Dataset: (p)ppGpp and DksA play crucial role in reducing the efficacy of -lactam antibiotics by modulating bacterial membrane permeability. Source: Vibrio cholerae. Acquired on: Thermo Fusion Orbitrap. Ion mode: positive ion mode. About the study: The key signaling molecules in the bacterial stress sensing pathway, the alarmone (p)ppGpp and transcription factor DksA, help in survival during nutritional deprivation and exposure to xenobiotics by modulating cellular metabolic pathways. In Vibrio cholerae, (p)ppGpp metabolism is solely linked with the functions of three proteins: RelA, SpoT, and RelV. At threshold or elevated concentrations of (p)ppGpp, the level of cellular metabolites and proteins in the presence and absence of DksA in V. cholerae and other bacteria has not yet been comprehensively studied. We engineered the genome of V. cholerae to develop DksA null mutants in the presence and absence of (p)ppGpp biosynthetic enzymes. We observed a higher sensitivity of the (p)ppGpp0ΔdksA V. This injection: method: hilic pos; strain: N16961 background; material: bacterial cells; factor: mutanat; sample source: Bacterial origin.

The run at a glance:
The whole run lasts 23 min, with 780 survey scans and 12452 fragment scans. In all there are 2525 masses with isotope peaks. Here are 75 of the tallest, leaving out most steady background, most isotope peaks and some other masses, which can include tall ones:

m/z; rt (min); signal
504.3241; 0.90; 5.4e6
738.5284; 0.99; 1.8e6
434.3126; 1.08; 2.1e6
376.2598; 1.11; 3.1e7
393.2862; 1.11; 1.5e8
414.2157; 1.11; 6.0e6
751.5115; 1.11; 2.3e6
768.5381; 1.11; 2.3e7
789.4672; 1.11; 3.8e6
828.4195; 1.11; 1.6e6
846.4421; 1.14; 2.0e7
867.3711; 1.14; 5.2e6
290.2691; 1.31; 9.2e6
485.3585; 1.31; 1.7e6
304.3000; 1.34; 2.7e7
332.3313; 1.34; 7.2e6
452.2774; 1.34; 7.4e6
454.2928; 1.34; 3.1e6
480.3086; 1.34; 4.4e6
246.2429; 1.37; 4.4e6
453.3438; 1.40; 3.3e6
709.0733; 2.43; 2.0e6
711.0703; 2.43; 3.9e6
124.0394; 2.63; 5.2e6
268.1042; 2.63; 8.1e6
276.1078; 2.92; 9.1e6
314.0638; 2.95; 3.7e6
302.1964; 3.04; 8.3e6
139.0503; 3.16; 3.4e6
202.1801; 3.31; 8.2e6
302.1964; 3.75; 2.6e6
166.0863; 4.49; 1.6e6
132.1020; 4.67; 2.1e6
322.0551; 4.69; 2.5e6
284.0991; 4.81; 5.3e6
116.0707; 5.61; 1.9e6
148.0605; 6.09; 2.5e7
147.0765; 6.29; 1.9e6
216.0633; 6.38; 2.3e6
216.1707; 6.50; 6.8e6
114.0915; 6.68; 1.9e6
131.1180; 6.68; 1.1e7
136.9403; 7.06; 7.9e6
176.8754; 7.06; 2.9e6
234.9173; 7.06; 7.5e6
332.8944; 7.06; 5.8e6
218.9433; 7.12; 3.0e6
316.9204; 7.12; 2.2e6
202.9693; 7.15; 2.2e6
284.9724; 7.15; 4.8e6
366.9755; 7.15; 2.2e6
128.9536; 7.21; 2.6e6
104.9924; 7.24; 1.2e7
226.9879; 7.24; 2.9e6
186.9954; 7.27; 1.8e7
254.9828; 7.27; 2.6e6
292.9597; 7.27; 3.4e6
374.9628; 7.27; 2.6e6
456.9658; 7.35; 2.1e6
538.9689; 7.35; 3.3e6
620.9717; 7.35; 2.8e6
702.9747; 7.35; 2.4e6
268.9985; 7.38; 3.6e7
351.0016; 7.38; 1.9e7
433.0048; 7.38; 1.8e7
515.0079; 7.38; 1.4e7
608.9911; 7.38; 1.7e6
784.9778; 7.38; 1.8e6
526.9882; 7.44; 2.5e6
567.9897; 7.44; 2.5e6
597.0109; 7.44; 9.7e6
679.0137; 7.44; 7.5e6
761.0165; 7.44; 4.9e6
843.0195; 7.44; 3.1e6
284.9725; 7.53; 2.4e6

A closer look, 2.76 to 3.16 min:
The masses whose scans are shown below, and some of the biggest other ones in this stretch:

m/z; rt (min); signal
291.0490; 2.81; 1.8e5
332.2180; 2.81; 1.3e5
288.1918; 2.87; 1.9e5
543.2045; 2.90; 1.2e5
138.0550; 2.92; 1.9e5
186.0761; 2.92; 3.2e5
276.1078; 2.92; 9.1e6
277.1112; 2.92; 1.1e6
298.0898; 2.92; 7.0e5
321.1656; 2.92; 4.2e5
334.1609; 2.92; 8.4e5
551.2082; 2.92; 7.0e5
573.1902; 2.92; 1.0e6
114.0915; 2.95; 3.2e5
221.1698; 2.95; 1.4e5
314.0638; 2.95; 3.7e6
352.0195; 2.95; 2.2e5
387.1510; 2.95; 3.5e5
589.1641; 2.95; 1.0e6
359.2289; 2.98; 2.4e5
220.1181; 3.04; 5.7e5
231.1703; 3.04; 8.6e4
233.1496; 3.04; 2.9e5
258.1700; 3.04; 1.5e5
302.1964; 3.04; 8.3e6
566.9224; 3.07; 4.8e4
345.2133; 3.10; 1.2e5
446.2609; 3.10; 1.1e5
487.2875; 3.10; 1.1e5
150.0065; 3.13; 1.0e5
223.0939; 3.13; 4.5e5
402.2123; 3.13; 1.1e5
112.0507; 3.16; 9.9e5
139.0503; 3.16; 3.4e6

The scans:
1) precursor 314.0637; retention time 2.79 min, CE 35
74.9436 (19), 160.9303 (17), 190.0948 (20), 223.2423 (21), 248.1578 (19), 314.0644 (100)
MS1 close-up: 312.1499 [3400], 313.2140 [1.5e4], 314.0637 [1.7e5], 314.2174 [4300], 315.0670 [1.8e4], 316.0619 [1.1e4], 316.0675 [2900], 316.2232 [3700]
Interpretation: Composition C11H17KNO7+; not identified further. This ion alone may not settle the call.

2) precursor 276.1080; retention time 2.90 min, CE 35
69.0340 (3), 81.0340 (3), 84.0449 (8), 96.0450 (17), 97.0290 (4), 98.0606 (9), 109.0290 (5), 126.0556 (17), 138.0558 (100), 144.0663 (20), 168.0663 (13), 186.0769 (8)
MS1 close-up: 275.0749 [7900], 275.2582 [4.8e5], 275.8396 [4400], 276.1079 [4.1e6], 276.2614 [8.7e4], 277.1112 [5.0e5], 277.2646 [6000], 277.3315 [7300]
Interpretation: Appears at about the same time as scan 1, and together they fit one molecule, C11H17NO7, as [M+K]+ there and [M+H]+ here. The ion is then C11H18NO7+.
Peaks:
  186.0769 C8H12NO4+ loss of C3H6O3
  168.0663 C8H10NO3+
  144.0663 C6H10NO3+
  138.0558 C7H8NO2+
  126.0556 C6H8NO2+
  109.0290 C6H5O2+
  98.0606 C5H8NO+
  97.0290 C5H5O2+
  96.0450 C5H6NO+
  84.0449 C4H6NO+

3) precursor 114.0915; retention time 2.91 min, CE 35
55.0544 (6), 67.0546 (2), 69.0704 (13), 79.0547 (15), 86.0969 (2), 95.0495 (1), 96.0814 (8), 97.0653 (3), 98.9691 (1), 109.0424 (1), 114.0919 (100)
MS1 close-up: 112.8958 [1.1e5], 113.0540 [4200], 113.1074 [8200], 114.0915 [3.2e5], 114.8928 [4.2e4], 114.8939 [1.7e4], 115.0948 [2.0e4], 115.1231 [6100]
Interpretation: Composition C6H12NO+; not identified further. (p = 1.00).
Peaks:
  114.0919 C6H12NO+ precursor
  97.0653 C6H9O+ loss of NH3
  96.0814 C6H10N+ loss of H2O
  86.0969 C5H12N+ loss of CO
  79.0547 C6H7+ loss of H2O + NH3
  69.0704 C5H9+ loss of CH3NO
  67.0546 C5H7+ loss of CH5NO
  55.0544 C4H7+ loss of C2H5NO

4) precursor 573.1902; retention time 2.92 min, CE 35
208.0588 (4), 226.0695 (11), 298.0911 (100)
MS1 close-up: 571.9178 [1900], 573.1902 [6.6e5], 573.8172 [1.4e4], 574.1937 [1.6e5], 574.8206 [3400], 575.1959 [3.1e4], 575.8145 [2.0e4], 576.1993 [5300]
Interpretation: Comes out with scan 1, and together they fit one molecule, C11H17NO7, as [M+K]+ there and [2M+Na]+ here. That would make the ion C22H34N2NaO14+.
Peaks:
  298.0911 C11H17NNaO7+
  226.0695 C8H13NNaO5+
  208.0588 C8H11NNaO4+

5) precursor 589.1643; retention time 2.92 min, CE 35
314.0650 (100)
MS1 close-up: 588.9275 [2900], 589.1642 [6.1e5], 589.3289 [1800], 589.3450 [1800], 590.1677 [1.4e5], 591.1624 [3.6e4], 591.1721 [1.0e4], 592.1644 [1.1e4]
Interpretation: Elutes with scan 4, and the two masses fit one molecule, C11H17NO7, as [2M+Na]+ there and [2M+K]+ here. So this ion is probably C22H34KN2O14+.
Peaks:
  314.0650 C11H17KNO7+

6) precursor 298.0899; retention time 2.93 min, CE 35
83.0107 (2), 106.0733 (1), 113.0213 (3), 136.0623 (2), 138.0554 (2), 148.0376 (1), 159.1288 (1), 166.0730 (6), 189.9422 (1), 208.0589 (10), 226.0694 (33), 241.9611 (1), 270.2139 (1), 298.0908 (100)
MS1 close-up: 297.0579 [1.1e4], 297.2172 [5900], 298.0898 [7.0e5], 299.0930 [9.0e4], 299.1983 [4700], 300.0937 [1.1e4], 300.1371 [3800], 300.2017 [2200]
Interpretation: Elutes with scan 4, and the two masses fit one molecule, C11H17NO7, as [2M+Na]+ there and [M+Na]+ here. The ion is then C11H17NNaO7+.
Peaks:
  298.0908 C11H17NNaO7+ precursor
  226.0694 C8H13NNaO5+ loss of C3H4O2
  208.0589 C8H11NNaO4+ loss of C3H6O3
  138.0554 C7H8NO2+
  113.0213 C3H6NaO3+
  83.0107 C2H4NaO2+
Chance of each structure for C11H17NO7 [M+Na]+:
  CC(O)=NC1C2OCC(O2)C(O)C1OC(C)C(=O)O 25%
  CC(=O)NC1C2COC(O2)C(O)C1OC(C)C(=O)O 10%
  C=CC(=O)OC(C(C=O)NC(C)=O)C(O)C(O)CO 5%
  something else 60%

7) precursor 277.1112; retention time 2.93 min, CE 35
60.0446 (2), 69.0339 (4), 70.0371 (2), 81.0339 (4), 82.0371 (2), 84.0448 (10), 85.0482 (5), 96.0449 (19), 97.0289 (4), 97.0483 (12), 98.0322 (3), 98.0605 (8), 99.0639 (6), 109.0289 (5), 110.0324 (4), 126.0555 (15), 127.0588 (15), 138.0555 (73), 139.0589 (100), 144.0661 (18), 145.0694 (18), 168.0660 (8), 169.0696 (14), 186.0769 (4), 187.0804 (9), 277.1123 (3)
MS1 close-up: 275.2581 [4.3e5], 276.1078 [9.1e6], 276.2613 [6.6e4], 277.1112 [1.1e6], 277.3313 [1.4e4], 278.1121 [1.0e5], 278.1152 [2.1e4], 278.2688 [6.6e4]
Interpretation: Composition C11H18NO7+; not identified further. What was isolated is the M+1 isotope of that ion.

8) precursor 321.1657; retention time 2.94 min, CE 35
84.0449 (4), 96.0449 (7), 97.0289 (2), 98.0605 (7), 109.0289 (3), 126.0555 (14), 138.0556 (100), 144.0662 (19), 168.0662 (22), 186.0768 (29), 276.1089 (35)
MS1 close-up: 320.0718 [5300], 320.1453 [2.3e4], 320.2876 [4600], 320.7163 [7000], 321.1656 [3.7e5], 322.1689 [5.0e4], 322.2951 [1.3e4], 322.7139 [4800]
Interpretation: Composition C13H25N2O7+; not identified further. (p = 1.00). Likely class: Organooxygen compounds.
Peaks:
  276.1089 C11H18NO7+ loss of C2H7N
  186.0768 C8H12NO4+
  168.0662 C8H10NO3+
  144.0662 C6H10NO3+
  138.0556 C7H8NO2+
  126.0555 C6H8NO2+
  98.0605 C5H8NO+
  96.0449 C5H6NO+

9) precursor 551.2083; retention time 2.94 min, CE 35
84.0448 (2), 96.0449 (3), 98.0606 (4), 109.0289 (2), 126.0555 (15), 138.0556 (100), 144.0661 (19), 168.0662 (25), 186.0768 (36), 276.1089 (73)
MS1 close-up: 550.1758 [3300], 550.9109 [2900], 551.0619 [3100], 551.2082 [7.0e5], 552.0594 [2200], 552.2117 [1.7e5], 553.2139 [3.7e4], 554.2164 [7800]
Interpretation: Appears at about the same time as scan 4, and the two masses fit one molecule, C11H17NO7, as [2M+Na]+ there and [2M+H]+ here. The ion is then C22H35N2O14+.
Peaks:
  276.1089 C11H18NO7+
  186.0768 C8H12NO4+
  168.0662 C8H10NO3+
  144.0661 C6H10NO3+
  138.0556 C7H8NO2+
  126.0555 C6H8NO2+
  98.0606 C5H8NO+

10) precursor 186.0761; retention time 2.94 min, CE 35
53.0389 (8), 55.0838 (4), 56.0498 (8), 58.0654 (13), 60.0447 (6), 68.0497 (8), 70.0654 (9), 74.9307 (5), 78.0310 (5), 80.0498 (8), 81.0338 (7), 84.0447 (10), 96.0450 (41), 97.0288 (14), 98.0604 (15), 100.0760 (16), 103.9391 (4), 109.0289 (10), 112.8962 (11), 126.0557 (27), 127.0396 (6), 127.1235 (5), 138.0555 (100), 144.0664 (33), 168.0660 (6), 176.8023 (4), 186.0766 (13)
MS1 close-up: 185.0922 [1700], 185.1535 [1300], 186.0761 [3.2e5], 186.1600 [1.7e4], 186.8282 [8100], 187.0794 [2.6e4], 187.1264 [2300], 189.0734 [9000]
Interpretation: Elutes with scan 8, whose fragments include this mass, so it may be a piece broken off in the ion source. Without that clue: Composition C8H12NO4+; not identified further. (p = 1.00). Likely class: Organooxygen compounds.
Peaks:
  186.0766 C8H12NO4+ precursor
  168.0660 C8H10NO3+ loss of H2O
  144.0664 C6H10NO3+ loss of C2H2O
  138.0555 C7H8NO2+ loss of CH4O2
  127.0396 C6H7O3+ loss of C2H5NO
  126.0557 C6H8NO2+ loss of C2H4O2
  109.0289 C6H5O2+ loss of C2H7NO2
  100.0760 C5H10NO+ loss of C3H2O3
  98.0604 C5H8NO+ loss of C3H4O3
  97.0288 C5H5O2+ loss of C3H7NO2
  96.0450 C5H6NO+ loss of C3H6O3
  84.0447 C4H6NO+
  81.0338 C5H5O+
  80.0498 C5H6N+
  70.0654 C4H8N+
  68.0497 C4H6N+
  60.0447 C2H6NO+
  58.0654 C3H8N+
  56.0498 C3H6N+
  53.0389 C4H5+

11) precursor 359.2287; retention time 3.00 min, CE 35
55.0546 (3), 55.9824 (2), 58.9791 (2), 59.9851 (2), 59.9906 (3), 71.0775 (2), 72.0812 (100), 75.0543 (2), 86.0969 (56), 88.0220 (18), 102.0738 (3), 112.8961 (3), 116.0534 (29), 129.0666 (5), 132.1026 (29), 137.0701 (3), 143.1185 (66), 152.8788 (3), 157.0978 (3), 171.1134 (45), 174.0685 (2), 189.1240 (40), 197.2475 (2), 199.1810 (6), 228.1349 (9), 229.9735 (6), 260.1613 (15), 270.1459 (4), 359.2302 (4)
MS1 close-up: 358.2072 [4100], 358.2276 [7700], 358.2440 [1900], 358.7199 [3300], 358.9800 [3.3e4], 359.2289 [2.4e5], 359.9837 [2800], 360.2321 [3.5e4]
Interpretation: Likely formula C16H30N4O5 ([M+H]+, ion C16H31N4O5+). (p = 0.97). Likely class: Polypeptides.
Peaks:
  359.2302 C16H31N4O5+ precursor
  260.1613 C11H22N3O4+ loss of C5H9NO
  228.1349 C10H18N3O3+
  199.1810 C11H23N2O+
  189.1240 C8H17N2O3+
  171.1134 C8H15N2O2+
  143.1185 C7H15N2O+
  132.1026 C6H14NO2+
  129.0666 C5H9N2O2+
  86.0969 C5H12N+
  72.0812 C4H10N+

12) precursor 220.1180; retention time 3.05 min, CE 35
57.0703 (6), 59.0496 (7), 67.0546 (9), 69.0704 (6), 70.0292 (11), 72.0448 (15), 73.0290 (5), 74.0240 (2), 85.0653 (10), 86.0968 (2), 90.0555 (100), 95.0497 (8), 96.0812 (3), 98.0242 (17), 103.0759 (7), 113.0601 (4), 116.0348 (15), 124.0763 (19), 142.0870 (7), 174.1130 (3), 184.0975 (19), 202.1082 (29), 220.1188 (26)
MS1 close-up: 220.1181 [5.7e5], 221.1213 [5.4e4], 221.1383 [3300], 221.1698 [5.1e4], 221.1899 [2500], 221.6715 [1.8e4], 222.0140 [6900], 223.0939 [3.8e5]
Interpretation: Neutral formula C9H17NO5 ([M+H]+); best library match pantothenic acid, SMILES CC(C)(CO)C(O)C(=O)NCCC(=O)O. Class: Organic oxygen compounds / Organooxygen compounds.
Peaks:
  220.1188 C9H18NO5+ precursor
  202.1082 C9H16NO4+ loss of H2O
  184.0975 C9H14NO3+ loss of 2 H2O
  174.1130 C8H16NO3+ loss of CH2O2
  142.0870 C7H12NO2+ loss of C2H6O3
  124.0763 C7H10NO+
  116.0348 C4H6NO3+ (piece *C(=O)NCCC(=O)O)
  113.0601 C6H9O2+
  103.0759 C5H11O2+ (piece *C(O)C(C)(C)CO)
  98.0242 C4H4NO2+
  96.0812 C6H10N+
  95.0497 C6H7O+
  90.0555 C3H8NO2+
  86.0968 C5H12N+
  85.0653 C5H9O+
  74.0240 C2H4NO2+
  73.0290 C3H5O2+
  72.0448 C3H6NO+
  70.0292 C3H4NO+
  69.0704 C5H9+
  67.0546 C5H7+
  59.0496 C3H7O+
  57.0703 C4H9+

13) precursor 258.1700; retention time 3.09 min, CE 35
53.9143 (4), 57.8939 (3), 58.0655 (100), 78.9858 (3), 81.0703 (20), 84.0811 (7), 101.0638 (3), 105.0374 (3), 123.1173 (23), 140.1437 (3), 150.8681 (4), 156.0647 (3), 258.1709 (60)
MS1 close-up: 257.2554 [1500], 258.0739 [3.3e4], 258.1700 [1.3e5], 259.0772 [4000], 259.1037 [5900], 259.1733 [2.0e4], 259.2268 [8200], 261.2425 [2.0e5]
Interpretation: Likely formula C13H23NO4 ([M+H]+, ion C13H24NO4+). (p = 0.99).
Peaks:
  258.1709 C13H24NO4+ precursor
  123.1173 C9H15+
  84.0811 C5H10N+
  81.0703 C6H9+
  58.0655 C3H8N+
Chance of each structure for C13H23NO4 [M+H]+:
  4-oxo-4-(2,2,6,6-tetramethylpiperidin-4-yl)oxybutanoic acid, CC1(C)CC(OC(=O)CCC(=O)O)CC(C)(C)N1 23%
  COC(=O)CC(=O)OC1CC(C)(C)NC(C)(C)C1 7%
  something else 70%

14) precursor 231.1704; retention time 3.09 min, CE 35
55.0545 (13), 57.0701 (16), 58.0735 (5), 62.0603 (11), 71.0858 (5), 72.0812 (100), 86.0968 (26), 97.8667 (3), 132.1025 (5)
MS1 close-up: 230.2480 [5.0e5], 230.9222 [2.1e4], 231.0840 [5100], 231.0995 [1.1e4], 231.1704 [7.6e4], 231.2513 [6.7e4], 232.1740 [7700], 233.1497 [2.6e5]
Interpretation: Likely formula C11H22N2O3 ([M+H]+, ion C11H23N2O3+). (p = 0.98). Likely class: Carboxylic acids and derivatives.
Peaks:
  132.1025 C6H14NO2+ loss of C5H9NO
  86.0968 C5H12N+
  72.0812 C4H10N+
  71.0858 C5H11+
  62.0603 C2H8NO+
  57.0701 C4H9+
  55.0545 C4H7+
Chance of each structure for C11H22N2O3 [M+H]+:
  Valylleucine, CC(C)CC(NC(=O)C(N)C(C)C)C(=O)O 8%
  ValylIsoleucine, CCC(C)C(NC(=O)C(N)C(C)C)C(=O)O 5%
  something else 87%

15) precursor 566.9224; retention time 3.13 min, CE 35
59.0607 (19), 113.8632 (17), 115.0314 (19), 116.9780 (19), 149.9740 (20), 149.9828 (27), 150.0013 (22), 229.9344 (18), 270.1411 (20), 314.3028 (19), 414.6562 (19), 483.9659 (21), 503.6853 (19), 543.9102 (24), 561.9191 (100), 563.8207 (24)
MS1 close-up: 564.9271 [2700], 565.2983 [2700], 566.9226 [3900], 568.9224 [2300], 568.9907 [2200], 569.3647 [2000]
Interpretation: Likely inorganic or metal-containing ion. (p = 0.65)

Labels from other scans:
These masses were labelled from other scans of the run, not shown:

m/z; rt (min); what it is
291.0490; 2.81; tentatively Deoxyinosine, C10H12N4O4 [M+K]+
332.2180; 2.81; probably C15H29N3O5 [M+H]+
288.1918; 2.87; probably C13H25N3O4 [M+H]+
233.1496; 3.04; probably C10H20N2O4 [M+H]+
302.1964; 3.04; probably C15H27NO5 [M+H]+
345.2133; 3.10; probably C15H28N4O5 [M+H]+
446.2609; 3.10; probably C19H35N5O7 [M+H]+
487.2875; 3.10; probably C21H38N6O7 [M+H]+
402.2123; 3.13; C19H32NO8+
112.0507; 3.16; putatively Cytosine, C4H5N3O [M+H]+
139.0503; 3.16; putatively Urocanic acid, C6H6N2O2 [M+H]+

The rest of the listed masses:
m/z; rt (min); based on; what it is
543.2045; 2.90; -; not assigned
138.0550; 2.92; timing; probably an in-source fragment of the molecule that gives 321.1656 (C13H25N2O7+)
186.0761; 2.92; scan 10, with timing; C8H12NO4+, probably an in-source fragment of the molecule that gives 321.1656 (C13H25N2O7+)
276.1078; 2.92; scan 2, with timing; probably [M+H]+ of the molecule that gives 298.0898 (C11H17NO7)
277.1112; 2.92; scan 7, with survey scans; probably an isotope peak of 276.1078
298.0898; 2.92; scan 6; probably C11H17NO7 [M+Na]+
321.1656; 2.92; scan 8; C13H25N2O7+
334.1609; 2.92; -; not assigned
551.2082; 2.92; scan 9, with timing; probably [2M+H]+ of the molecule that gives 298.0898 (C11H17NO7)
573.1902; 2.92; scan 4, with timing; probably [2M+Na]+ of the molecule that gives 298.0898 (C11H17NO7)
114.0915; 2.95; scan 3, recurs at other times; C6H12NO+ (perhaps background, or a peak's tail)
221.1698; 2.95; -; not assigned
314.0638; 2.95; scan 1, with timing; probably [M+K]+ of the molecule that gives 298.0898 (C11H17NO7)
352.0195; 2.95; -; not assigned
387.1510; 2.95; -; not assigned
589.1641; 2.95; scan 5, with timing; probably [2M+K]+ of the molecule that gives 298.0898 (C11H17NO7)
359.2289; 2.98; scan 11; probably C16H30N4O5 [M+H]+
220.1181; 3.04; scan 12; putatively pantothenic acid, C9H17NO5 [M+H]+
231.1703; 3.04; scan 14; probably C11H22N2O3 [M+H]+
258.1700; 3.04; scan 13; probably C13H23NO4 [M+H]+
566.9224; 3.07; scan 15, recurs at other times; probably an inorganic or metal-containing ion (perhaps background, or a peak's tail)
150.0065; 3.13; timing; probably [M+K]+ of the molecule that gives 112.0507 (putatively Cytosine)
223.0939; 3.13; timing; probably [2M+H]+ of the molecule that gives 112.0507 (putatively Cytosine)

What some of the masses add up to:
- At 2.92 min, 6 masses probably come from one molecule, C11H17NO7: 298.0898 [M+Na]+, 276.1078 [M+H]+, 314.0638 [M+K]+, 551.2082 [2M+H]+, 573.1902 [2M+Na]+ and 589.1641 [2M+K]+.
- At 3.16 min, 3 masses probably come from one molecule, putatively Cytosine (C4H5N3O): 112.0507 [M+H]+, 150.0065 [M+K]+ and 223.0939 [2M+H]+.